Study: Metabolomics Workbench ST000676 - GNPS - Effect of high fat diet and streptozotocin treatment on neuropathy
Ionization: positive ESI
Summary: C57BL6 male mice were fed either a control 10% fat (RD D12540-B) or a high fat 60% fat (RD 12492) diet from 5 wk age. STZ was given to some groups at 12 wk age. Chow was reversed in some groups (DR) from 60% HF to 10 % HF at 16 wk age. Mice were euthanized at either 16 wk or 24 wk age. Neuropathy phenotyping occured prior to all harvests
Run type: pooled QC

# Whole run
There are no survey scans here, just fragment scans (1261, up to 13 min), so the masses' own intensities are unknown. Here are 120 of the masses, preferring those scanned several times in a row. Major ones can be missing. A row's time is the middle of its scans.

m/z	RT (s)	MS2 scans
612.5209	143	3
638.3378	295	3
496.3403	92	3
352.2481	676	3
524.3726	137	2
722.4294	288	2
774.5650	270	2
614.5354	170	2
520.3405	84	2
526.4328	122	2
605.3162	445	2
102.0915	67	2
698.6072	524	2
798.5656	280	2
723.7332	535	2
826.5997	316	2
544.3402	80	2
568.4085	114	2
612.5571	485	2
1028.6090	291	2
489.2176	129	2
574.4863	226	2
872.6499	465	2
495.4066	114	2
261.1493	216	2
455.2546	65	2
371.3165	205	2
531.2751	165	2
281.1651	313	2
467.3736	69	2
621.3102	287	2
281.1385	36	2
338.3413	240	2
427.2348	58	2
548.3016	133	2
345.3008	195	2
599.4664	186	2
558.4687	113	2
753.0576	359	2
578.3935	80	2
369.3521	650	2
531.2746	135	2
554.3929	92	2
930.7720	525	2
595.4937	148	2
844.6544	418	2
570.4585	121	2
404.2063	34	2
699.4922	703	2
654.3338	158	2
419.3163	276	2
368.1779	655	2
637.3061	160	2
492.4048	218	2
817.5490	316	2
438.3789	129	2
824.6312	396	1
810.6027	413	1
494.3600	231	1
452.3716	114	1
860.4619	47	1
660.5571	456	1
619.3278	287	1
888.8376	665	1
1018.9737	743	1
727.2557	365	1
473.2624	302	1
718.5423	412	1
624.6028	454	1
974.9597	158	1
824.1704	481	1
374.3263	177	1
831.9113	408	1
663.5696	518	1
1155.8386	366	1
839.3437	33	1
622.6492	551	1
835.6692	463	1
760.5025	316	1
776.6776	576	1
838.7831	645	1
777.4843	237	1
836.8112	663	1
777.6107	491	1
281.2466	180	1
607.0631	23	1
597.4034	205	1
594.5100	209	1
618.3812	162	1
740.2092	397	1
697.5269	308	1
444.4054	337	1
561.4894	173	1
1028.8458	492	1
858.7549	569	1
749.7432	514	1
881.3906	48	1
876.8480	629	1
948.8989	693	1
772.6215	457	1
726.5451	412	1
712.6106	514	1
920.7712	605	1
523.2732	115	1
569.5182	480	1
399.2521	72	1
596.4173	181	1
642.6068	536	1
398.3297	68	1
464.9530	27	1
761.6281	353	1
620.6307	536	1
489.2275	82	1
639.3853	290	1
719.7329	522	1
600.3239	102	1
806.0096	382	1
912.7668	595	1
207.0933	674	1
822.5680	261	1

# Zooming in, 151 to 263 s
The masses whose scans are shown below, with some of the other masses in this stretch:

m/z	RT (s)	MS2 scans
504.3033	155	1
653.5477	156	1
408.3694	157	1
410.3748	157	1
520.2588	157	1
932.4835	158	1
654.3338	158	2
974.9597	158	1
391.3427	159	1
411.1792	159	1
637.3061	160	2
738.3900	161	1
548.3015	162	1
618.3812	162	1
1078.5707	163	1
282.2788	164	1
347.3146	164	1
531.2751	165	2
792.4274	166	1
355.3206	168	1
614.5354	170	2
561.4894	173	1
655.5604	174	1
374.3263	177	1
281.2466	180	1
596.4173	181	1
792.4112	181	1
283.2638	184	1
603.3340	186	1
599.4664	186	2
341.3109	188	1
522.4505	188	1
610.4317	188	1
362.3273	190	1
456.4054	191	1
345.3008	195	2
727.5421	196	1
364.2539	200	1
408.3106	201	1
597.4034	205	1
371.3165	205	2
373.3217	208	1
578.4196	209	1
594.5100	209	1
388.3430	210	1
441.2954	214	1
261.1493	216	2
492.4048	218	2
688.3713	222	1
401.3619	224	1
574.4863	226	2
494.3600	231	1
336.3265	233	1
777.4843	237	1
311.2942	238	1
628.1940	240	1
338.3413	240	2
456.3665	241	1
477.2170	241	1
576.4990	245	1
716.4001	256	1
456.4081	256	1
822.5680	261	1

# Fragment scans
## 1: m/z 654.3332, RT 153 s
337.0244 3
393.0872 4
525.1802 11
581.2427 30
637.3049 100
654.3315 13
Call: [M+NH4]+ of C33H50O8P2; best candidate, uncertain: CC(C)(C)c1ccc(OP2(=O)OCC3(CO2)COP(=O)(Oc2ccc(C(C)(C)C)cc2C(C)(C)C)OC3)c(C(C)(C)C)c1.
Fragment ions:
- m/z 393.0872 C15H23O8P2+
- m/z 525.1802 C25H35O8P2+
- m/z 581.2427 C29H43O8P2+
- m/z 637.3049 C33H51O8P2+
- m/z 654.3315 C33H54NO8P2+ (precursor)
Ranked candidates for C33H50O8P2 [M+NH4]+:
- 63% CC(C)(C)c1ccc(OP2(=O)OCC3(CO2)COP(=O)(Oc2ccc(C(C)(C)C)cc2C(C)(C)C)OC3)c(C(C)(C)C)c1
- 37% none of these

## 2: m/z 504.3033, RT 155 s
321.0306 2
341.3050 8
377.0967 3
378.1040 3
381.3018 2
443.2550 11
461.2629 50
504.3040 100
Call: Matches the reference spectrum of LPE 18:0: C23H48NO7P, ion [M+Na]+. (lysophosphatidylethanolamine).
Fragment ions:
- m/z 341.3050 C21H41O3+
- m/z 443.2550 C21H41NaO6P+
- m/z 461.2629 C21H43NaO7P+
- m/z 504.3040 C23H48NNaO7P+ (precursor)

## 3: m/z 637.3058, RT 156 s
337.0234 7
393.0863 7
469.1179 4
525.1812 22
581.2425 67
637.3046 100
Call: Appears at about the same time as scan 1, and the two masses fit one molecule, C33H50O8P2, as [M+NH4]+ there and [M+H]+ here. So this ion is probably C33H51O8P2+.
Fragment ions:
- m/z 337.0234 C11H15O8P2+
- m/z 393.0863 C15H23O8P2+
- m/z 469.1179 C21H27O8P2+
- m/z 525.1812 C25H35O8P2+
- m/z 581.2425 C29H43O8P2+
- m/z 637.3046 C33H51O8P2+ (precursor)

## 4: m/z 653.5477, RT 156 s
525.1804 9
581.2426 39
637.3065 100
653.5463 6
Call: Composition C38H73N2O6+; not identified further. Another ion of the same compound would help confirm this. Much of the strong signal is not assigned to this ion.

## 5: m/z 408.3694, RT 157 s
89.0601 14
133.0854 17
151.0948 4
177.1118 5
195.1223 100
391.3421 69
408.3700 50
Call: [M+NH4]+ of C22H46O5; a weak lead is 2-[2-[2-(2-tetradecoxyethoxy)ethoxy]ethoxy]ethanol, CCCCCCCCCCCCCCOCCOCCOCCOCCO or something close to it. Likely class: Organooxygen compounds.
Fragment ions:
- m/z 195.1223 C8H19O5+
- m/z 391.3421 C22H47O5+
- m/z 408.3700 C22H50NO5+ (precursor)

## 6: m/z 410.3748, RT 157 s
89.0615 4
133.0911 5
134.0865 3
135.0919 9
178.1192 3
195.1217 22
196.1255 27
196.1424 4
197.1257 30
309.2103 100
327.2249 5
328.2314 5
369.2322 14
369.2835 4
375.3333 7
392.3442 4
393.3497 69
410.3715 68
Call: Neutral losses: NH3 to 393.3497. By mass alone: 135.0919 C8H11N2+. No confident formula. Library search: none.

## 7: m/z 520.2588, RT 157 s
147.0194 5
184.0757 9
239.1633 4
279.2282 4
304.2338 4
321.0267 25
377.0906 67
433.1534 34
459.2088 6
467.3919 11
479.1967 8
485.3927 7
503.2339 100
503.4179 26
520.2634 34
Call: Neutral losses: NH3 to 503.2339. No confident formula. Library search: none.

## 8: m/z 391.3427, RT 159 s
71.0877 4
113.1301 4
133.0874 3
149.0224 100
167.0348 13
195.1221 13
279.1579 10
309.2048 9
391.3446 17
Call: Comes out with scan 5, and together they fit one molecule, C22H46O5, as [M+NH4]+ there and [M+H]+ here. So this ion is probably C22H47O5+.

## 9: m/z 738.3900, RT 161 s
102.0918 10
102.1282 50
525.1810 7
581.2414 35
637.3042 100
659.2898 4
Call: By mass alone: 102.1282 C6H16N+, 102.0918 C5H12NO+. No confident formula. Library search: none.

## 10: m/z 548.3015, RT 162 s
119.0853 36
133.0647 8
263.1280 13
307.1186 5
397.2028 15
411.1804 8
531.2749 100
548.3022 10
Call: C33H42NO6+; most likely C33H38O6 as [M+NH4]+. No structure assigned.
Fragment ions:
- m/z 119.0853 C9H11+
- m/z 133.0647 C9H9O+
- m/z 263.1280 C15H19O4+
- m/z 307.1186 C16H19O6+
- m/z 397.2028 C24H29O5+
- m/z 411.1804 C24H27O6+
- m/z 531.2749 C33H39O6+
- m/z 548.3022 C33H42NO6+ (precursor)

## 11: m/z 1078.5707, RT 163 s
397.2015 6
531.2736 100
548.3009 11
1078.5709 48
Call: Elutes with scan 10, and the two masses fit one molecule, C33H38O6, as [M+NH4]+ there and [2M+NH4]+ here. That would make the ion C66H80NO12+.

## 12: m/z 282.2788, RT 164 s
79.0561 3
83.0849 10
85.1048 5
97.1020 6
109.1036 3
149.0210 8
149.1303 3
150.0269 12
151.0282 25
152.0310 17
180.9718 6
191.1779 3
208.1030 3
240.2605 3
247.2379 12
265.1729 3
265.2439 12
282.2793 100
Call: Composition C18H36NO+; not identified further. A better scan would help confirm this.

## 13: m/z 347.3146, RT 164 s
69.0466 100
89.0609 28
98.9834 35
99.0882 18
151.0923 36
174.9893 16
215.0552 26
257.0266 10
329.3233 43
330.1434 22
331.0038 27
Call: Composition C20H43O4+; not identified further. A better scan would help confirm this.

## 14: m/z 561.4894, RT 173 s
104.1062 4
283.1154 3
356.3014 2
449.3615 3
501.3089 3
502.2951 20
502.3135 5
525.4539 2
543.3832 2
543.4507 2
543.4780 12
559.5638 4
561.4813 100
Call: Neutral losses: H2O to 543.4780. By mass alone: 104.1062 C5H14NO+. No confident formula. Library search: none.

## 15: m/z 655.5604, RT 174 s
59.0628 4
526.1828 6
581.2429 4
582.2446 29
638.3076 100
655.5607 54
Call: Tentative composition C38H75N2O6+. Another ion of the same compound would help confirm this. Much of the strong signal is not assigned to this ion.

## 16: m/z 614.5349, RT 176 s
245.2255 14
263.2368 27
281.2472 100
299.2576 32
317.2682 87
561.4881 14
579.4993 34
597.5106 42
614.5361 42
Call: C36H72NO6+; most likely C36H68O6 as [M+NH4]+. No structure assigned.
Fragment ions:
- m/z 245.2255 C18H29+
- m/z 263.2368 C18H31O+
- m/z 281.2472 C18H33O2+
- m/z 299.2576 C18H35O3+
- m/z 317.2682 C18H37O4+
- m/z 561.4881 C36H65O4+
- m/z 579.4993 C36H67O5+
- m/z 597.5106 C36H69O6+
- m/z 614.5361 C36H72NO6+ (precursor)

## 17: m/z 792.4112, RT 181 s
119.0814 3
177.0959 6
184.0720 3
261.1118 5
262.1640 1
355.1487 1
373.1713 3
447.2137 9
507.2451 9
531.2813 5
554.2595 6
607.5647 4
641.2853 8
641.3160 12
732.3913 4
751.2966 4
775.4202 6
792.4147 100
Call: Neutral losses: C2H4O2 to 732.3913. By mass alone: 119.0814 C4H11N2O2+. No confident formula. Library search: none.

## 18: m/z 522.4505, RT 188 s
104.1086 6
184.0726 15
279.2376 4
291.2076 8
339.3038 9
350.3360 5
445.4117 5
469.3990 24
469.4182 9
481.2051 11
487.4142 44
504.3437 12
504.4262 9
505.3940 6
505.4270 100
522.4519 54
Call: Neutral losses: H2O + NH3 to 487.4142. Formula candidates: C32H60NO4+, score 0.59. Assuming C32H60NO4+: assigned ions: 505.4270 C32H57O4+, 487.4142 C32H55O3+. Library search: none.

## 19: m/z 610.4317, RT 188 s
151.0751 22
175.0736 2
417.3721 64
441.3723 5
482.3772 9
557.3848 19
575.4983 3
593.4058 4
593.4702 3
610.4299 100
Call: C34H60NO8+; most likely C34H56O8 as [M+NH4]+. No structure assigned. Likely class: Prenol lipids.
Fragment ions:
- m/z 151.0751 C9H11O2+
- m/z 417.3721 C28H49O2+
- m/z 441.3723 C30H49O2+
- m/z 482.3772 C32H50O3+•
- m/z 557.3848 C34H53O6+
- m/z 593.4058 C34H57O8+
- m/z 610.4299 C34H60NO8+ (precursor)
Ranked candidates for C34H56O8 [M+NH4]+:
- 19% Cc1c(OC2OC(C(=O)O)C(O)C(O)C2O)cc2c(c1C)OC(C)(CCCC(C)CCCC(C)CCCC(C)C)CC2 (in silico)
- 81% none of these

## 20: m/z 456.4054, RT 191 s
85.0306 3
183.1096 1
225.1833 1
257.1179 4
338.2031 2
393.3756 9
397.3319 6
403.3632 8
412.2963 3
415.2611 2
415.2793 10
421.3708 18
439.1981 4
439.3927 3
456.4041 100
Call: Tentative composition C27H54NO4+. A better scan would help confirm this.

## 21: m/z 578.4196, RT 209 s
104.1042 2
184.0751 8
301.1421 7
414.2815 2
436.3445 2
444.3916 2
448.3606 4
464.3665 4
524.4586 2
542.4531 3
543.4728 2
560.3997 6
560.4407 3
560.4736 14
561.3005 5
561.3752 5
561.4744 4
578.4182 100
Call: Tentative composition C30H61NO7P+.

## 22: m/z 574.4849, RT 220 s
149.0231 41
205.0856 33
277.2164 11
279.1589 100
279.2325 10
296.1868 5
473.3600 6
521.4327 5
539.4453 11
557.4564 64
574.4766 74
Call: Neutral losses: NH3 to 557.4564, H2O + NH3 to 539.4453. No confident formula. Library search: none.

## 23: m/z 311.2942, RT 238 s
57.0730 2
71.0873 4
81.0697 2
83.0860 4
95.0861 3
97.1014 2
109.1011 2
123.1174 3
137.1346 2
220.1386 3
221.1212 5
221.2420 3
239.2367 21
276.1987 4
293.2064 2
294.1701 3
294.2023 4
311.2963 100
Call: Composition C20H39O2+; not identified further. Likely class: Fatty Acyls.
Fragment ions:
- m/z 81.0697 C6H9+
- m/z 83.0860 C6H11+
- m/z 95.0861 C7H11+
- m/z 97.1014 C7H13+
- m/z 109.1011 C8H13+
- m/z 123.1174 C9H15+
- m/z 239.2367 C16H31O+
- m/z 311.2963 C20H39O2+ (precursor)
Ranked candidates for C20H40O3 [M+H-H2O]+:
- 8% 3-hydroxybutyl hexadecanoate, CCCCCCCCCCCCCCCC(=O)OCCC(C)O
- 6% 2-hydroxybutyl hexadecanoate, CCCCCCCCCCCCCCCC(=O)OCC(O)CC
- 86% none of these

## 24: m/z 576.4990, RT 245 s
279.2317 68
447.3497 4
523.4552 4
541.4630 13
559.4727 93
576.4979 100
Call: C36H66NO4+; most likely C36H62O4 as [M+NH4]+. No structure assigned. Likely class: Fatty Acyls.
Fragment ions:
- m/z 279.2317 C18H31O2+
- m/z 541.4630 C36H61O3+
- m/z 559.4727 C36H63O4+
- m/z 576.4979 C36H66NO4+ (precursor)

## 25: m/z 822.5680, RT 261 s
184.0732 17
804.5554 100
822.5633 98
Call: Likely the lipid PC 38:6;O (C46H80NO9P, [M+H]+).
Fragment ions:
- m/z 184.0732 C5H15NO4P+
- m/z 804.5554 C46H79NO8P+
- m/z 822.5633 C46H81NO9P+ (precursor)

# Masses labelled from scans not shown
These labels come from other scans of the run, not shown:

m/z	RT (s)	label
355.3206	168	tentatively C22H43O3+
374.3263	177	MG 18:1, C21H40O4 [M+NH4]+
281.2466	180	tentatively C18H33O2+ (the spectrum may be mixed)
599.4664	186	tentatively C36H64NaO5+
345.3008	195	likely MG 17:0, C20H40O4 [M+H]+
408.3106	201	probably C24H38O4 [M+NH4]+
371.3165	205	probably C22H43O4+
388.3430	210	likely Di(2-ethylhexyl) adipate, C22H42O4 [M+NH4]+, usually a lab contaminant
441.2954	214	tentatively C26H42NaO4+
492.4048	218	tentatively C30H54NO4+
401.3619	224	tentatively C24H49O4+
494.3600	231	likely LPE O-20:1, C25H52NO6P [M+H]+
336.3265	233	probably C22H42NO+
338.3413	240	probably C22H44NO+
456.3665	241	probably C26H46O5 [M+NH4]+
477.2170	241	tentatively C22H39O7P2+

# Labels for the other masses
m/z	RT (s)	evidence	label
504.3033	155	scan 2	putatively LPE 18:0, C23H48NO7P [M+Na]+
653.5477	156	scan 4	probably C38H73N2O6+ (the spectrum may be mixed)
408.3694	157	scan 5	tentatively 2-[2-[2-(2-tetradecoxyethoxy)ethoxy]ethoxy]ethanol or an isomer, C22H46O5 [M+NH4]+, usually a lab contaminant
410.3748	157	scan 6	unassigned
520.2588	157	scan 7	unassigned
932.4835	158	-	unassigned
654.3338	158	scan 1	tentatively CC(C)(C)c1ccc(OP2(=O)OCC3(CO2)COP(=O)(Oc2ccc(C(C)(C)C)cc2C(C)(C)C)OC3)c(C(C)(C)C)c1, C33H50O8P2 [M+NH4]+, usually a lab contaminant
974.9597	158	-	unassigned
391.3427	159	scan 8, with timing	probably [M+H]+ of the molecule that gives 408.3694 (C22H46O5), usually a lab contaminant
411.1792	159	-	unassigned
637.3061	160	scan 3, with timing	probably [M+H]+ of the molecule that gives 654.3338 (C33H50O8P2), usually a lab contaminant
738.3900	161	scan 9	unassigned
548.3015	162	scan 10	probably C33H38O6 [M+NH4]+
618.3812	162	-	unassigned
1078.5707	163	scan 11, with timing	probably [2M+NH4]+ of the molecule that gives 548.3015 (C33H38O6)
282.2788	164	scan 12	probably C18H36NO+
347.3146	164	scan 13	probably C20H43O4+
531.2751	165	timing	probably [M+H]+ of the molecule that gives 548.3015 (C33H38O6)
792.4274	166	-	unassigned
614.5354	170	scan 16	probably C36H68O6 [M+NH4]+
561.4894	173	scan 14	unassigned
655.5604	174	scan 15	tentatively C38H75N2O6+ (the spectrum may be mixed)
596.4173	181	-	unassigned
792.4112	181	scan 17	unassigned
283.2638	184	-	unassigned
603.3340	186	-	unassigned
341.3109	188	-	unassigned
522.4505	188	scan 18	unassigned
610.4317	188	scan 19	probably C34H56O8 [M+NH4]+
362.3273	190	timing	probably [M+NH4]+ of the molecule that gives 345.3008 (likely MG 17:0)
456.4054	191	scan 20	tentatively C27H54NO4+
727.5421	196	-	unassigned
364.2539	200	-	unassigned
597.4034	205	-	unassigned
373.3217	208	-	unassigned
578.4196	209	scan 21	tentatively C30H61NO7P+
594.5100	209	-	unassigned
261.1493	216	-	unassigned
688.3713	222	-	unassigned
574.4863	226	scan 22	unassigned
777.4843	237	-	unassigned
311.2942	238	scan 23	C20H39O2+
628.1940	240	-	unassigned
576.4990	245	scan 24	probably C36H62O4 [M+NH4]+
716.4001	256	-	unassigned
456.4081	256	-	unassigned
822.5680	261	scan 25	likely PC 38:6;O, C46H80NO9P [M+H]+

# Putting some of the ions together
- At 157 s, 2 masses probably come from one molecule, tentatively 2-[2-[2-(2-tetradecoxyethoxy)ethoxy]ethoxy]ethanol or an isomer (C22H46O5), usually a lab contaminant: 408.3694 [M+NH4]+ and 391.3427 [M+H]+.
- At 158 s, 2 masses probably come from one molecule, tentatively CC(C)(C)c1ccc(OP2(=O)OCC3(CO2)COP(=O)(Oc2ccc(C(C)(C)C)cc2C(C)(C)C)OC3)c(C(C)(C)C)c1 (C33H50O8P2), usually a lab contaminant: 654.3338 [M+NH4]+ and 637.3061 [M+H]+.
- At 162 s, 3 masses probably come from one molecule, C33H38O6: 548.3015 [M+NH4]+, 531.2751 [M+H]+ and 1078.5707 [2M+NH4]+.
- At 195 s, 2 masses probably come from one molecule, likely MG 17:0 (C20H40O4): 345.3008 [M+H]+ and 362.3273 [M+NH4]+.